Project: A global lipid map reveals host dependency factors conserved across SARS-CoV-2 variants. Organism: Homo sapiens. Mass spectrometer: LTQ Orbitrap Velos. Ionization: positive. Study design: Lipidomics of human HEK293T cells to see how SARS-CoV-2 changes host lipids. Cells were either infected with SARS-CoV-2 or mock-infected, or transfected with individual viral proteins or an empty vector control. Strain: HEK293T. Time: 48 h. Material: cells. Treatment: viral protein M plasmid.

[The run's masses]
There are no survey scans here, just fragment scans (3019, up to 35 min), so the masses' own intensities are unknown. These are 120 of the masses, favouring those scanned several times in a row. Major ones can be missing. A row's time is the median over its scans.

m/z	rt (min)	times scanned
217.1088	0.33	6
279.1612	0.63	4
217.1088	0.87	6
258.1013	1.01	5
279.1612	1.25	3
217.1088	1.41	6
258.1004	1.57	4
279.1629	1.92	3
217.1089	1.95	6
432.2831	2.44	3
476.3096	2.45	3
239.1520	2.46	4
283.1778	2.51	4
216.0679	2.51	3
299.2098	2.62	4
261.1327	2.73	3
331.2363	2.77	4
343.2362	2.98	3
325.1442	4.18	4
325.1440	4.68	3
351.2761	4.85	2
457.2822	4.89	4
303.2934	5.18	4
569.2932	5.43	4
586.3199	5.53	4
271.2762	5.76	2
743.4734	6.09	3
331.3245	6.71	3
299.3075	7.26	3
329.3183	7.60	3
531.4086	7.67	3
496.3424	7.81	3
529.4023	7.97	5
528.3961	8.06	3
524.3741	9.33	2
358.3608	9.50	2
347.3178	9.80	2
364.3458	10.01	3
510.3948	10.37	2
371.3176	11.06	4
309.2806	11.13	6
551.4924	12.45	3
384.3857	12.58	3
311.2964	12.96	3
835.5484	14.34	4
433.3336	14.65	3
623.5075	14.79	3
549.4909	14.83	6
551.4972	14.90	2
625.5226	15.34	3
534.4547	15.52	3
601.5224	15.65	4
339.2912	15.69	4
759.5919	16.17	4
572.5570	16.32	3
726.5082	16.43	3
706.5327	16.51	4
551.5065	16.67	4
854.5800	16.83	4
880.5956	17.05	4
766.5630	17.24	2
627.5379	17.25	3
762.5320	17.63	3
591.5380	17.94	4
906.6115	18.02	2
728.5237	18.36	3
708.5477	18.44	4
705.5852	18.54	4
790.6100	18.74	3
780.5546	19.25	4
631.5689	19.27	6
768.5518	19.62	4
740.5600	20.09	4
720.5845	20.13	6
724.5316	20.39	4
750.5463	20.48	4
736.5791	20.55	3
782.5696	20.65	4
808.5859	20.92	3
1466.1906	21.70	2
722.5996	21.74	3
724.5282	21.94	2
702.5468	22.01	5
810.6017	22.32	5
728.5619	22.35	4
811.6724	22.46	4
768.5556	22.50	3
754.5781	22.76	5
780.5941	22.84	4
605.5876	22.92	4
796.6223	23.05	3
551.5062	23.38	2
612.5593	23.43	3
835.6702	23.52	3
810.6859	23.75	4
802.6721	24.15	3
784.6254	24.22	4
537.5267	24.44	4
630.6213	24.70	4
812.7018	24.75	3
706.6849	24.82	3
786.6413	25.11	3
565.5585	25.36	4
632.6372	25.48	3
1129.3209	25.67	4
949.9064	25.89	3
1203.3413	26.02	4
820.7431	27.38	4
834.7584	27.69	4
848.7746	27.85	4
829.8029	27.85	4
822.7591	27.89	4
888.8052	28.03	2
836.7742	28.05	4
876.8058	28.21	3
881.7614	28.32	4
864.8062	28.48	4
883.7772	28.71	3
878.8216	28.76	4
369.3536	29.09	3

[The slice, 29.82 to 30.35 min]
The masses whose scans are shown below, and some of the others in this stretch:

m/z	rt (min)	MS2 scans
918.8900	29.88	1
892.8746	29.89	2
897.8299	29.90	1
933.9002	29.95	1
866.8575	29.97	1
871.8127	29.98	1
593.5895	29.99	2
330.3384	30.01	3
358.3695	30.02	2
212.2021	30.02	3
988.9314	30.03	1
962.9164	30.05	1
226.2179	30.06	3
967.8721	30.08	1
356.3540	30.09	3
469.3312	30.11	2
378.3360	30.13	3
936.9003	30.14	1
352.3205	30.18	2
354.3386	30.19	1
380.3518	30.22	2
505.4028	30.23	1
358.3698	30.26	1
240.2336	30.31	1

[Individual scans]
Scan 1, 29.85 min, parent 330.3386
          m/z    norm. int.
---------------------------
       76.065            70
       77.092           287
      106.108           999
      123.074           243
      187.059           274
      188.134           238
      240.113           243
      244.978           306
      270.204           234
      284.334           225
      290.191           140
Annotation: Tentative composition C20H44NO2+. Some main peaks are unassigned, so the spectrum may be mixed.

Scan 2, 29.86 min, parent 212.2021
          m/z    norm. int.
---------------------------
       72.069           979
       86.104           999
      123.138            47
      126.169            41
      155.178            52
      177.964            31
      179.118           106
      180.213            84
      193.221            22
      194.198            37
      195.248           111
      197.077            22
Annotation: Tentative composition C13H26NO+. This scan alone may not settle the call. Some main peaks are unassigned, so the spectrum may be mixed.

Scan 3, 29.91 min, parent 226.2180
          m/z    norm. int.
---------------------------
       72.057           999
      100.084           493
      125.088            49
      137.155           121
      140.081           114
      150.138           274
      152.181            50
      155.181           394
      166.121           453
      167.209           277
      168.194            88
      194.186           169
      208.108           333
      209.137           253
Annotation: Tentative composition C14H28NO+. This scan alone may not settle the call. Some main peaks are unassigned, so the spectrum may be mixed.

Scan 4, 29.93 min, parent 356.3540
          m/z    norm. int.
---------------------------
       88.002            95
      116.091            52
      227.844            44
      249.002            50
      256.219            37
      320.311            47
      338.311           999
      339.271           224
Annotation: Tentative composition C22H46NO2+. Some main peaks are unassigned, so the spectrum may be mixed.

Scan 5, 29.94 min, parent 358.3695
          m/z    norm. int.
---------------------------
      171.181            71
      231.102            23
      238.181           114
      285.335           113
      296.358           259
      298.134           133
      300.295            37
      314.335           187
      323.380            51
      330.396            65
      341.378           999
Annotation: Tentative composition C22H48NO2+. Some main peaks are unassigned, so the spectrum may be mixed.

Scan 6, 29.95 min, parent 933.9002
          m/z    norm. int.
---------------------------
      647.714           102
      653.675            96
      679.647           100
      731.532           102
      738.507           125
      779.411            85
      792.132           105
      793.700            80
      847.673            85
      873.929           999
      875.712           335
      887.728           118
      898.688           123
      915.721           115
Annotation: Tentative composition C59H117N2O5+. Another ion of the same compound would help confirm this.

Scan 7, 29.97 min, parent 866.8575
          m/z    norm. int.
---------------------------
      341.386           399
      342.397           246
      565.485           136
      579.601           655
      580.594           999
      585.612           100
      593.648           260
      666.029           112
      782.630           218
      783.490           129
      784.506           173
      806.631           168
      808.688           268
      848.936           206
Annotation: Tentative composition C55H112NO5+. This scan alone may not settle the call.

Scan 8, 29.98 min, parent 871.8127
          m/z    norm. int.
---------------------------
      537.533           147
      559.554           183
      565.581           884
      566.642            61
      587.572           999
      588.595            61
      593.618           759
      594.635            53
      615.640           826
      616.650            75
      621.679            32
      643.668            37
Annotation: Tentative composition C55H108NaO5+. Another ion of the same compound would help confirm this.

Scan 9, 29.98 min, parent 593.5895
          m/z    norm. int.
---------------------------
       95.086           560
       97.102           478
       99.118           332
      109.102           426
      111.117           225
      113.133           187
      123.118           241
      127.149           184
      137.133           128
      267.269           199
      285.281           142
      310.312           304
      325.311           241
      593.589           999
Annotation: Tentative composition C39H77O3+. This scan alone may not settle the call. Confidence 0.69.
Annotated peaks: 95.086 C7H11+; 97.102 C7H13+; 99.118 C7H15+; 109.102 C8H13+; 111.117 C8H15+; 113.133 C8H17+; 123.118 C9H15+; 127.149 C9H19+; 137.133 C10H17+; 267.269 C18H35O+; 285.281 C18H37O2+; 593.589 C39H77O3+ (precursor)

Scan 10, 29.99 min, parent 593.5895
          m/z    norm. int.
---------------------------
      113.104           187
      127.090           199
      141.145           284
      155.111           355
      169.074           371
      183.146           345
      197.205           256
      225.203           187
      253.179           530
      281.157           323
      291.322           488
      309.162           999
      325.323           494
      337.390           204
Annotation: Tentative composition C39H77O3+. This scan alone may not settle the call. Some main peaks are unassigned, so the spectrum may be mixed.

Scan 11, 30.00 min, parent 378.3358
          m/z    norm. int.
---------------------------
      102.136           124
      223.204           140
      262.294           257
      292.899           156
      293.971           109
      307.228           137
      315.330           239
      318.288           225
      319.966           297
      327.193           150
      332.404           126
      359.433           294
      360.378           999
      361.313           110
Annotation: Composition C22H45NNaO2+; not identified further. Another ion of the same compound would help confirm this. Some main peaks are unassigned, so the spectrum may be mixed.

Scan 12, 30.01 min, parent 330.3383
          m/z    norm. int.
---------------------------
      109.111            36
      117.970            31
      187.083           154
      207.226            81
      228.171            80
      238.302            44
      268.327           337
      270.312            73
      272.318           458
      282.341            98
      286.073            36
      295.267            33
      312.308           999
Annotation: Tentative composition C20H44NO2+. Some main peaks are unassigned, so the spectrum may be mixed.

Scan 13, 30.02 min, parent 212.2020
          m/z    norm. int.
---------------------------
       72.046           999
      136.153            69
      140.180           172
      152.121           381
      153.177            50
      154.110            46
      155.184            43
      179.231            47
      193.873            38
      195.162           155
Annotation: Tentative composition C13H26NO+. Some main peaks are unassigned, so the spectrum may be mixed.

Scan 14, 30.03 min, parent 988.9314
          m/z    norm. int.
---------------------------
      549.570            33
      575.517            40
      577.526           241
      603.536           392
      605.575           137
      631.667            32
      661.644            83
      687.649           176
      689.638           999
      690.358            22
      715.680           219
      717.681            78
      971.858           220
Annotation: Composition C63H122NO6+; not identified further. Confidence 1.00. Class: Glycerolipids.
Annotated peaks: 603.536 C39H71O4+; 689.638 C44H83NO4+•; 717.681 C47H89O4+

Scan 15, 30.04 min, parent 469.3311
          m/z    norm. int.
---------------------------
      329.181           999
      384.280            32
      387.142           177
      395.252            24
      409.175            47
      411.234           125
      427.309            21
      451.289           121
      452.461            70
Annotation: Tentative composition C28H46NaO4+. This scan alone may not settle the call. Some main peaks are unassigned, so the spectrum may be mixed.

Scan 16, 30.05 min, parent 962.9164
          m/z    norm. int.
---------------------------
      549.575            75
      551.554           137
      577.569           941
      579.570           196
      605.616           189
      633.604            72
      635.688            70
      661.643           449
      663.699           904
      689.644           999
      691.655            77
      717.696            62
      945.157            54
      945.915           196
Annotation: Composition C61H120NO6+; not identified further. This scan alone may not settle the call.

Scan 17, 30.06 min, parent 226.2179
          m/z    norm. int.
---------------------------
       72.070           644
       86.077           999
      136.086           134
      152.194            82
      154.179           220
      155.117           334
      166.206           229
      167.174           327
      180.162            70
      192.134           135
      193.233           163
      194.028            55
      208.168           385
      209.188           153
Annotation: Tentative composition C14H28NO+. This scan alone may not settle the call. Some main peaks are unassigned, so the spectrum may be mixed.

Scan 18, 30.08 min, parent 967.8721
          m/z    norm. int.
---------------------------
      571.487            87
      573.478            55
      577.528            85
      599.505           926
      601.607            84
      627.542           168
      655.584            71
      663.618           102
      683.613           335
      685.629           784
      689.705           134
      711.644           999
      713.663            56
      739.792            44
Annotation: Composition C61H116NaO6+; not identified further. Another ion of the same compound would help confirm this.

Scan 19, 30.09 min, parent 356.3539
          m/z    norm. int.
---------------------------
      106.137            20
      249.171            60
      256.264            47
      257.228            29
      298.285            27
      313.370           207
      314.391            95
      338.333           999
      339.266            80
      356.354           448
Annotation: Composition C22H46NO2+; not identified further. Some main peaks are unassigned, so the spectrum may be mixed.

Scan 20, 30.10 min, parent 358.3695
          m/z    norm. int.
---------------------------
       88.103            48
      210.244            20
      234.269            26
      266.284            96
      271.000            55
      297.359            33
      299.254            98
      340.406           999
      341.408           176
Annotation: Tentative composition C22H48NO2+.

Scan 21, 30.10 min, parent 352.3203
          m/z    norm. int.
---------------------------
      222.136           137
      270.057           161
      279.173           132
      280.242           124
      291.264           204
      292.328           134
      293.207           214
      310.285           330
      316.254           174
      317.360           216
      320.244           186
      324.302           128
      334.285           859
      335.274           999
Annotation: Tentative composition C20H43NNaO2+. Another ion of the same compound would help confirm this. Some main peaks are unassigned, so the spectrum may be mixed.

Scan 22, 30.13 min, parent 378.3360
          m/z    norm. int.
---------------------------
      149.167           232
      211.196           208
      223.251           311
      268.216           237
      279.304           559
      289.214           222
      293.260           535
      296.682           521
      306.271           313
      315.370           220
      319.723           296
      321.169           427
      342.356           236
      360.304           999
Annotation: Composition C22H45NNaO2+; not identified further. Another ion of the same compound would help confirm this. Some main peaks are unassigned, so the spectrum may be mixed.

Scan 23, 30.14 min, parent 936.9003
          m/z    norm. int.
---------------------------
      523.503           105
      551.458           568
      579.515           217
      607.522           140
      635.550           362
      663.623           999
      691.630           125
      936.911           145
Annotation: Composition C59H118NO6+; not identified further. Some main peaks are unassigned, so the spectrum may be mixed.

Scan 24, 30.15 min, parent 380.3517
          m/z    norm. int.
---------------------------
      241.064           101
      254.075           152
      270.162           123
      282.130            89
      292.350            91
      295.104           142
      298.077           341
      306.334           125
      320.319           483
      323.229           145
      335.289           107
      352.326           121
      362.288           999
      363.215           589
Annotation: Tentative composition C22H47NNaO2+. Another ion of the same compound would help confirm this. Some main peaks are unassigned, so the spectrum may be mixed.

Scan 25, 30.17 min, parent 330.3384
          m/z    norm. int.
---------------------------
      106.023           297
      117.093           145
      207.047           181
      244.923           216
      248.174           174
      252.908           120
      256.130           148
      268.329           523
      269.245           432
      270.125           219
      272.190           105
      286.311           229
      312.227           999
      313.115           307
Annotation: Tentative composition C20H44NO2+. Some main peaks are unassigned, so the spectrum may be mixed.

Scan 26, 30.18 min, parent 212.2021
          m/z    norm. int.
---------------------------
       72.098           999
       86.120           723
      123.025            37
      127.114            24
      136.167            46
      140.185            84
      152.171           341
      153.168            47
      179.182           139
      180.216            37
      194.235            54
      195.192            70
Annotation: Composition C13H26NO+; not identified further. This scan alone may not settle the call. Some main peaks are unassigned, so the spectrum may be mixed.

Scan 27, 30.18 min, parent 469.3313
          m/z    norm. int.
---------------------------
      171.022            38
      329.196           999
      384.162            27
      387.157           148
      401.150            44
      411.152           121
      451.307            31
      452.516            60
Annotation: Tentative composition C28H46NaO4+. This scan alone may not settle the call. Some main peaks are unassigned, so the spectrum may be mixed.

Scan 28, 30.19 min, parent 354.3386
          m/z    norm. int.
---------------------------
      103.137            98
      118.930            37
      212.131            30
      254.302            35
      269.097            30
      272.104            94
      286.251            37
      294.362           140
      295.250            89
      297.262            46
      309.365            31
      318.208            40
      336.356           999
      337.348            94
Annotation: Tentative composition C22H44NO2+. Some main peaks are unassigned, so the spectrum may be mixed.

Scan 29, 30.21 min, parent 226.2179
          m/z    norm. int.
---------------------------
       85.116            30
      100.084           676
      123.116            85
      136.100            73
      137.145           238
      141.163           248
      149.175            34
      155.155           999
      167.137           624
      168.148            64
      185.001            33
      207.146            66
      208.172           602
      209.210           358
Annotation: Tentative composition C14H28NO+. This scan alone may not settle the call. Some main peaks are unassigned, so the spectrum may be mixed.

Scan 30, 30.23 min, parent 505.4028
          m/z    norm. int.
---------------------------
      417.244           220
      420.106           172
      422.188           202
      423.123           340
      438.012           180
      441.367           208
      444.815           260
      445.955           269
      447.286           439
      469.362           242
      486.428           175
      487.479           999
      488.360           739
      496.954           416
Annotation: Tentative composition C30H53N2O4+. This scan alone may not settle the call. Some main peaks are unassigned, so the spectrum may be mixed.

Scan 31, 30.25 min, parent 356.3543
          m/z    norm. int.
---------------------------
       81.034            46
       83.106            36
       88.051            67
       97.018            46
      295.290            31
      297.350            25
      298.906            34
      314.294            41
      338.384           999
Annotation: Tentative composition C22H46NO2+. Some main peaks are unassigned, so the spectrum may be mixed.

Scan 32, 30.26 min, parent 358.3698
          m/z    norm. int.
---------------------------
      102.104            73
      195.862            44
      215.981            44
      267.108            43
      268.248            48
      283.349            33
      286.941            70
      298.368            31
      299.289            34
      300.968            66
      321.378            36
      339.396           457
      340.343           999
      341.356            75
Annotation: Tentative composition C22H48NO2+.

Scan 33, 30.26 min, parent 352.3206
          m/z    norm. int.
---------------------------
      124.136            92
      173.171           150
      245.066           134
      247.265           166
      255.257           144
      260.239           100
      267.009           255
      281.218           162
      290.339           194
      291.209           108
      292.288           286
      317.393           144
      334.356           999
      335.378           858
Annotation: Composition C20H43NNaO2+; not identified further. Another ion of the same compound would help confirm this. Some main peaks are unassigned, so the spectrum may be mixed.

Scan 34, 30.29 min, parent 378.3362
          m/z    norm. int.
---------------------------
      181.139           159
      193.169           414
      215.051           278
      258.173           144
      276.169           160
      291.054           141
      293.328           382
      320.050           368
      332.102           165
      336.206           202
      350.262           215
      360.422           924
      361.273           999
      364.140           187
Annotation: Composition C22H45NNaO2+; not identified further. Another ion of the same compound would help confirm this. Some main peaks are unassigned, so the spectrum may be mixed.

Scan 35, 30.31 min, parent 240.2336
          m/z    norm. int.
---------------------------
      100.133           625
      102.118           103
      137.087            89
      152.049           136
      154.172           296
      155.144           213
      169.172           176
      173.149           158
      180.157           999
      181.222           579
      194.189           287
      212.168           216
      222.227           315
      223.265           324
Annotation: Tentative composition C15H30NO+. Some main peaks are unassigned, so the spectrum may be mixed.

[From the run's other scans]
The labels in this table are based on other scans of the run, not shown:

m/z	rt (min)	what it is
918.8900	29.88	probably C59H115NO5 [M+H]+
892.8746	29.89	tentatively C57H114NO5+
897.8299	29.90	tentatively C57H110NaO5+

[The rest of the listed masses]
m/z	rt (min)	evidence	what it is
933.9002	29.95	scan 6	tentatively C59H117N2O5+
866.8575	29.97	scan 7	tentatively C55H112NO5+
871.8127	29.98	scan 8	tentatively C55H108NaO5+
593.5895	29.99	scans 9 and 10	tentatively C39H77O3+
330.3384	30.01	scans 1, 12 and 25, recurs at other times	tentatively C20H44NO2+ (the spectrum may be mixed) (perhaps background, or a peak's tail)
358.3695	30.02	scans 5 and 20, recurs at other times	tentatively C22H48NO2+ (the spectrum may be mixed) (perhaps background, or a peak's tail)
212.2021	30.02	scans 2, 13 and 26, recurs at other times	tentatively C13H26NO+ (the spectrum may be mixed) (perhaps background, or a peak's tail)
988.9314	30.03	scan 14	C63H122NO6+
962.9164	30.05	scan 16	probably C61H120NO6+
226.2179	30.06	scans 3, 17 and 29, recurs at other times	tentatively C14H28NO+ (the spectrum may be mixed) (perhaps background, or a peak's tail)
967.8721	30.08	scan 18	probably C61H116NaO6+
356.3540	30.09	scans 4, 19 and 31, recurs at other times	tentatively C22H46NO2+ (the spectrum may be mixed) (perhaps background, or a peak's tail)
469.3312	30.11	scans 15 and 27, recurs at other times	tentatively C28H46NaO4+ (the spectrum may be mixed) (perhaps background, or a peak's tail)
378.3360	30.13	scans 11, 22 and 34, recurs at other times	probably C22H45NNaO2+ (the spectrum may be mixed) (perhaps background, or a peak's tail)
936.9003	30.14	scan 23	probably C59H118NO6+ (the spectrum may be mixed)
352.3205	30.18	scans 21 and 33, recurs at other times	tentatively C20H43NNaO2+ (the spectrum may be mixed) (perhaps background, or a peak's tail)
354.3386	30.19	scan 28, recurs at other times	tentatively C22H44NO2+ (the spectrum may be mixed) (perhaps background, or a peak's tail)
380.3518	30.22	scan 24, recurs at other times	tentatively C22H47NNaO2+ (the spectrum may be mixed) (perhaps background, or a peak's tail)
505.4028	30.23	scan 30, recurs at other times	tentatively C30H53N2O4+ (the spectrum may be mixed) (perhaps background, or a peak's tail)
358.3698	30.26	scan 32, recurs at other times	tentatively C22H48NO2+ (perhaps background, or a peak's tail)
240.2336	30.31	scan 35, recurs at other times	tentatively C15H30NO+ (the spectrum may be mixed) (perhaps background, or a peak's tail)